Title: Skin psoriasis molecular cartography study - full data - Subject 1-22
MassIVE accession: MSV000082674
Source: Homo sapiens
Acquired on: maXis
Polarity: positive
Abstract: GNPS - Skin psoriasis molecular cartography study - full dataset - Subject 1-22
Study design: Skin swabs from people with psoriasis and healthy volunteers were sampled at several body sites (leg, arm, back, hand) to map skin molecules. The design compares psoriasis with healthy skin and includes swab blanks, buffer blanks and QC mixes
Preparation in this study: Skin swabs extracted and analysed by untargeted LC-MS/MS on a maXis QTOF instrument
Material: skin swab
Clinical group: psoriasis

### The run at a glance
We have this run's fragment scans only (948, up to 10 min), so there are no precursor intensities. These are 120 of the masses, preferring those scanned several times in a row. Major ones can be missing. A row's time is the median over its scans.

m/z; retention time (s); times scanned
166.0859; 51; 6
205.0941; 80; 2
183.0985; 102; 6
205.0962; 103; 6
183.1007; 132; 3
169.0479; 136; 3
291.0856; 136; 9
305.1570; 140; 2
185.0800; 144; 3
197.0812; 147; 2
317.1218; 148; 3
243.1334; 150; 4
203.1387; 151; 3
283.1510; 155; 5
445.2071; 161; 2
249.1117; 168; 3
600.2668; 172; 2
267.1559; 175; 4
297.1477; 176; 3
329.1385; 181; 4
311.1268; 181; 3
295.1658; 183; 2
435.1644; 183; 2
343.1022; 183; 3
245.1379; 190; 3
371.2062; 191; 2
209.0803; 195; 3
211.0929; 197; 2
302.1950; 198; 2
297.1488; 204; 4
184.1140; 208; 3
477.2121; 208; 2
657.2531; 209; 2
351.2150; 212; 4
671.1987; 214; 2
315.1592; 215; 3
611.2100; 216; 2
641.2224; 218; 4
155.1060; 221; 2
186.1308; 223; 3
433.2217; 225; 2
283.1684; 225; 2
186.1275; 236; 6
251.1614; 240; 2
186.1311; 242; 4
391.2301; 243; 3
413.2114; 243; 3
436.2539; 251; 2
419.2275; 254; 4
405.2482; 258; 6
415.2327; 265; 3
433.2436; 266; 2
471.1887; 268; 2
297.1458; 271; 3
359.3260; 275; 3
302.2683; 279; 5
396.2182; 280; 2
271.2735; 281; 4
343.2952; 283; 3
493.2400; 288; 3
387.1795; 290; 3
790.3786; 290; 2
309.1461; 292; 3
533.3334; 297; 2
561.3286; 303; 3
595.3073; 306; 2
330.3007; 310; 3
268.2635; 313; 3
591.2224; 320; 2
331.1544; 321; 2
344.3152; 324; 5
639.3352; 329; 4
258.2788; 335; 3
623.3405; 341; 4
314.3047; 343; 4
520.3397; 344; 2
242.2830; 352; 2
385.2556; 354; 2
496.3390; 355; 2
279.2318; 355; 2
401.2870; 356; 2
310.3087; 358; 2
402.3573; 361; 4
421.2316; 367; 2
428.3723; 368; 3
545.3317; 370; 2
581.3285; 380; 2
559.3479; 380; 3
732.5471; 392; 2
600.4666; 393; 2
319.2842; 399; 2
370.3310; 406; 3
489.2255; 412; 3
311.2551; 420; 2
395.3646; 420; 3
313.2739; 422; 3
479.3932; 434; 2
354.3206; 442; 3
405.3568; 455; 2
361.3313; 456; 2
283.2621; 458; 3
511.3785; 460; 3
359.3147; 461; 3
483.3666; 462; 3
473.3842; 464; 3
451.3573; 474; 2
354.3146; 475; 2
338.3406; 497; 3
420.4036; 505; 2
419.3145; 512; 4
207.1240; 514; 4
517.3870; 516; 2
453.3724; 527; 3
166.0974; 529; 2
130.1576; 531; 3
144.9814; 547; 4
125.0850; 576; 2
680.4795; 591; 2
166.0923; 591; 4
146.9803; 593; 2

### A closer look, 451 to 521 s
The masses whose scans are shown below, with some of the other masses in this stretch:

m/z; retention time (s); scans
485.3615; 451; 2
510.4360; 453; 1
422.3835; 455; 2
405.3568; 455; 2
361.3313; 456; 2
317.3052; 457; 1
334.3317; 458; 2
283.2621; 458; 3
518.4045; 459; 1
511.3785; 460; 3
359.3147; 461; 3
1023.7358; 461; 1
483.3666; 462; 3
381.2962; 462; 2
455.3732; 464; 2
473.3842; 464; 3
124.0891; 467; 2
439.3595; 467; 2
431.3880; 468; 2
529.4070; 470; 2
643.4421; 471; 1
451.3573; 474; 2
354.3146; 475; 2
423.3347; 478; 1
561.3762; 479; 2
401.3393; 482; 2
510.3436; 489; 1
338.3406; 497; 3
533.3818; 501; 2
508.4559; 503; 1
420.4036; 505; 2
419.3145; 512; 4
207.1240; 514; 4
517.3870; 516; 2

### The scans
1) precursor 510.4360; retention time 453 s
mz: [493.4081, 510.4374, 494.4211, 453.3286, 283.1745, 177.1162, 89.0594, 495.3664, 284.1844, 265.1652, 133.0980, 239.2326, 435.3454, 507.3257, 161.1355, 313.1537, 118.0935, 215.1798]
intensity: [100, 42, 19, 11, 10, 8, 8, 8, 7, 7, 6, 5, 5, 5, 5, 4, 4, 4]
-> Composition C27H60NO7+; not identified further. This ion alone may not settle the call.
Fragment ions: 265.1652 C12H25O6+; 283.1745 C12H27O7+; 493.4081 C27H57O7+ (loss of NH3); 510.4374 C27H60NO7+ (precursor)

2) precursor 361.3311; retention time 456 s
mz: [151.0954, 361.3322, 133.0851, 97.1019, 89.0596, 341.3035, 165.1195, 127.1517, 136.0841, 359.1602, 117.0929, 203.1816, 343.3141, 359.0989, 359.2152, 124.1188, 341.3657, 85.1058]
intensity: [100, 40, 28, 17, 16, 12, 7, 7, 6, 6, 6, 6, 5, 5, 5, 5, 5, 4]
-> Tentatively 2-[2-(2-pentadecoxyethoxy)ethoxy]ethanol, CCCCCCCCCCCCCCCOCCOCCOCCO or a related isomer (C21H44O4, [M+H]+).
Fragment ions: 97.1019 C7H13+; 151.0954 C6H15O4+; 361.3322 C21H45O4+ (precursor)

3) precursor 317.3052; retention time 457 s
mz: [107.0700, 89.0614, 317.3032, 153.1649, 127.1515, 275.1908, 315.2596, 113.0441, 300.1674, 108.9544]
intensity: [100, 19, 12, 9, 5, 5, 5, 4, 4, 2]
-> Ion formula probably C19H41O3+. A better scan would help confirm this.
Fragment ions: 107.0700 C4H11O3+; 317.3032 C19H41O3+ (precursor)

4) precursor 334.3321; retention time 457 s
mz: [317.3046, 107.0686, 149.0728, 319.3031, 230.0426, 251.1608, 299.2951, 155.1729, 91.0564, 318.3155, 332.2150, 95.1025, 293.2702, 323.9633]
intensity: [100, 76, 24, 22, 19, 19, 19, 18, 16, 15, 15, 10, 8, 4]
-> Ion formula probably C19H44NO3+. This ion alone may not settle the call. Much of the strong signal is not assigned to this ion.

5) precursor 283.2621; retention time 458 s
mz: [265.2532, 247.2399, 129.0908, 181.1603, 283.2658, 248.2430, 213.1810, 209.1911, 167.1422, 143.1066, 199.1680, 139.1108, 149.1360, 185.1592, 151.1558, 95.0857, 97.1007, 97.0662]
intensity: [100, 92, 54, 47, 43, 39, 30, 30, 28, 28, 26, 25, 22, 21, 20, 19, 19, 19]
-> Composition C18H35O2+; not identified further.
Fragment ions: 95.0857 C7H11+; 97.1007 C7H13+; 129.0908 C7H13O2+; 139.1108 C9H15O+; 143.1066 C8H15O2+; 167.1422 C11H19O+; 199.1680 C12H23O2+ (loss of C6H12); 209.1911 C14H25O+ (loss of C4H10O); 247.2399 C18H31+ (loss of 2 H2O); 265.2532 C18H33O+ (loss of H2O); 283.2658 C18H35O2+ (precursor)

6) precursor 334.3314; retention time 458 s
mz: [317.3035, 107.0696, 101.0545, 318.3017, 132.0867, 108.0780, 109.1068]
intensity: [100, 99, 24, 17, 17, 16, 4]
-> Ion C19H44NO3+, likely [M+NH4]+ of C19H40O3; structure open.
Fragment ions: 107.0696 C4H11O3+; 317.3035 C19H41O3+ (loss of NH3); 318.3017 C18H40NO3+ (loss of CH4)

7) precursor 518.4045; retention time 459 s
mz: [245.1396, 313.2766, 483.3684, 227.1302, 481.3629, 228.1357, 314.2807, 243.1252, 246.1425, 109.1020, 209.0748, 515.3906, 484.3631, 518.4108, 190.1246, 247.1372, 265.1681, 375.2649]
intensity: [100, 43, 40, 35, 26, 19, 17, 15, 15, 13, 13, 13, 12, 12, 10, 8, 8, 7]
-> Composition C28H56NO7+; not identified further. Likely class: Glycerolipids.
Fragment ions: 109.1020 C8H13+; 227.1302 C15H17NO+•; 245.1396 C12H21O5+; 483.3684 C28H51O6+ (loss of H2O + NH3); 484.3631 C27H50NO6+

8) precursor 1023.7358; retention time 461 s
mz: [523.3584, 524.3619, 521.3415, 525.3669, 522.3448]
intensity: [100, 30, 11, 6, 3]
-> Ion formula probably C56H104NaO14+. Much of the strong signal is not assigned to this ion.

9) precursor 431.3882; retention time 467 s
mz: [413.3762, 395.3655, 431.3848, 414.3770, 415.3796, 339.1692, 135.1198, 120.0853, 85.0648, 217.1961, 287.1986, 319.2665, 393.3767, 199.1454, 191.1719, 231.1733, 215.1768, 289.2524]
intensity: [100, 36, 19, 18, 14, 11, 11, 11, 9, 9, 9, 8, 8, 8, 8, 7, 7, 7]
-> Composition C29H51O2+; not identified further.
Fragment ions: 85.0648 C5H9O+; 217.1961 C16H25+; 231.1733 C16H23O+; 289.2524 C20H33O+; 395.3655 C29H47+ (loss of 2 H2O); 413.3762 C29H49O+ (loss of H2O); 431.3848 C29H51O2+ (precursor)

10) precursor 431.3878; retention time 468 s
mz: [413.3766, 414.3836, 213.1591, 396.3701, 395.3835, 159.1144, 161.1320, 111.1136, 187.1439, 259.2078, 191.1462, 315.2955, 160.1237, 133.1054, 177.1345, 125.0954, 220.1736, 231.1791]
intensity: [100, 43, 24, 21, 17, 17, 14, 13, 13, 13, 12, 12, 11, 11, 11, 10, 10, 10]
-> Composition C29H51O2+; not identified further.
Fragment ions: 125.0954 C8H13O+; 160.1237 C12H16+•; 161.1320 C12H17+; 413.3766 C29H49O+ (loss of H2O); 414.3836 C29H50O+•

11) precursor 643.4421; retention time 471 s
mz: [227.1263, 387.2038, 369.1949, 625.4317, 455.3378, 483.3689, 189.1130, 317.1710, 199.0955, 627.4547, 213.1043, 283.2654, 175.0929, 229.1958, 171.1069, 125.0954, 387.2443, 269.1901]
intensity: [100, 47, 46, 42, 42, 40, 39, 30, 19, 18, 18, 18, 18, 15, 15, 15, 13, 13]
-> Losses from the precursor: H2O to 625.4317.

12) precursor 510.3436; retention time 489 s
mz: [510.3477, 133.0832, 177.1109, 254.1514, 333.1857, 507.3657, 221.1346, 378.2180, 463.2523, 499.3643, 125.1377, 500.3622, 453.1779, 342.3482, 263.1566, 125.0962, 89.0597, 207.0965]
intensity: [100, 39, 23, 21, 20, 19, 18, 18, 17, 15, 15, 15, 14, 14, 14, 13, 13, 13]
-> Low-mass fragments fit 89.0597 C4H9O2+. Often a marker: 89.0597 (polyethylene glycol unit); isomers are possible.

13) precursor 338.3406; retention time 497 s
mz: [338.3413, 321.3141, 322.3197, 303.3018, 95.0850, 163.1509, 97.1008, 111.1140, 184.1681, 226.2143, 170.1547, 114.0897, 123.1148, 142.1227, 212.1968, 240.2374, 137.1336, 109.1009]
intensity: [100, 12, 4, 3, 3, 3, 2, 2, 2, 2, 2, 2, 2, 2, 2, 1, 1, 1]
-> Lipid FA 22:1 amide (C22H43NO, [M+H]+); chains and positions are not fixed.
Fragment ions: 95.0850 C7H11+; 97.1008 C7H13+; 109.1009 C8H13+; 142.1227 C8H16NO+; 170.1547 C10H20NO+; 184.1681 C11H22NO+; 226.2143 C14H28NO+; 303.3018 C22H39+ (loss of H2O + NH3); 321.3141 C22H41O+ (loss of NH3); 338.3413 C22H44NO+ (precursor)

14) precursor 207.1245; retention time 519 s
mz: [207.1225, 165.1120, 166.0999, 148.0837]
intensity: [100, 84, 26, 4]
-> Composition C10H15N4O+; not identified further.
Fragment ions: 165.1120 C8H13N4+ (loss of C2H2O); 207.1225 C10H15N4O+ (precursor)

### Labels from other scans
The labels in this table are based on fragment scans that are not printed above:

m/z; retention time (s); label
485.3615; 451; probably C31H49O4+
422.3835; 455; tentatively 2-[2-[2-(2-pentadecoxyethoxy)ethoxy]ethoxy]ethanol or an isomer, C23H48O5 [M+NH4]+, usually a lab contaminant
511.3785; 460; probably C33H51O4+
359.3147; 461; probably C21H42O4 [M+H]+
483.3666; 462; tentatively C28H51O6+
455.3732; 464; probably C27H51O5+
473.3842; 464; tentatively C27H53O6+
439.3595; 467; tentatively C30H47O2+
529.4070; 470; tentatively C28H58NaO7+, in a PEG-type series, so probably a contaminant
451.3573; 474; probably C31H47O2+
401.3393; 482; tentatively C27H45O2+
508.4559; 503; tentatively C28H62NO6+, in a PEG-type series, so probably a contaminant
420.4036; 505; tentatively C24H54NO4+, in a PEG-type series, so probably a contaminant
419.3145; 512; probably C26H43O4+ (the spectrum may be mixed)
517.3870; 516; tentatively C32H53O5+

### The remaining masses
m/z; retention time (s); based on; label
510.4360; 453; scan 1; probably C27H60NO7+, in a PEG-type series, so probably a contaminant
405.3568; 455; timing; probably [M+H]+ of the molecule that gives 422.3835 (C23H48O5), usually a lab contaminant
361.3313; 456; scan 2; tentatively 2-[2-(2-pentadecoxyethoxy)ethoxy]ethanol or an isomer, C21H44O4 [M+H]+, usually a lab contaminant
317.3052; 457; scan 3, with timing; probably [M+H]+ of the molecule that gives 334.3317 (C19H40O3), in a PEG-type series, so probably a contaminant
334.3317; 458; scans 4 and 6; probably C19H40O3 [M+NH4]+, in a PEG-type series, so probably a contaminant
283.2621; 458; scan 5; C18H35O2+
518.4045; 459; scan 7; C28H56NO7+
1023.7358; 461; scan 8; tentatively C56H104NaO14+ (the spectrum may be mixed)
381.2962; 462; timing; probably [M+Na]+ of the molecule that gives 359.3147 (C21H42O4)
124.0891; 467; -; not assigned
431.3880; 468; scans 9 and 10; C29H51O2+
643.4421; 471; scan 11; not assigned
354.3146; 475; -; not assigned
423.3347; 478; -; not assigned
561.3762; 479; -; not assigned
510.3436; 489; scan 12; not assigned
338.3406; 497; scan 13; FA 22:1 amide, C22H43NO [M+H]+, usually a lab contaminant
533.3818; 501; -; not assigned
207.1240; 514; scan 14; C10H15N4O+

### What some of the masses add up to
- At 455 s, 2 masses probably come from one molecule, tentatively 2-[2-[2-(2-pentadecoxyethoxy)ethoxy]ethoxy]ethanol or an isomer (C23H48O5), usually a lab contaminant: 422.3835 [M+NH4]+ and 405.3568 [M+H]+.
- At 458 s, 2 masses probably come from one molecule, C19H40O3, in a PEG-type series, so probably a contaminant: 334.3317 [M+NH4]+ and 317.3052 [M+H]+.
- At 461 s, 2 masses probably come from one molecule, C21H42O4: 359.3147 [M+H]+ and 381.2962 [M+Na]+.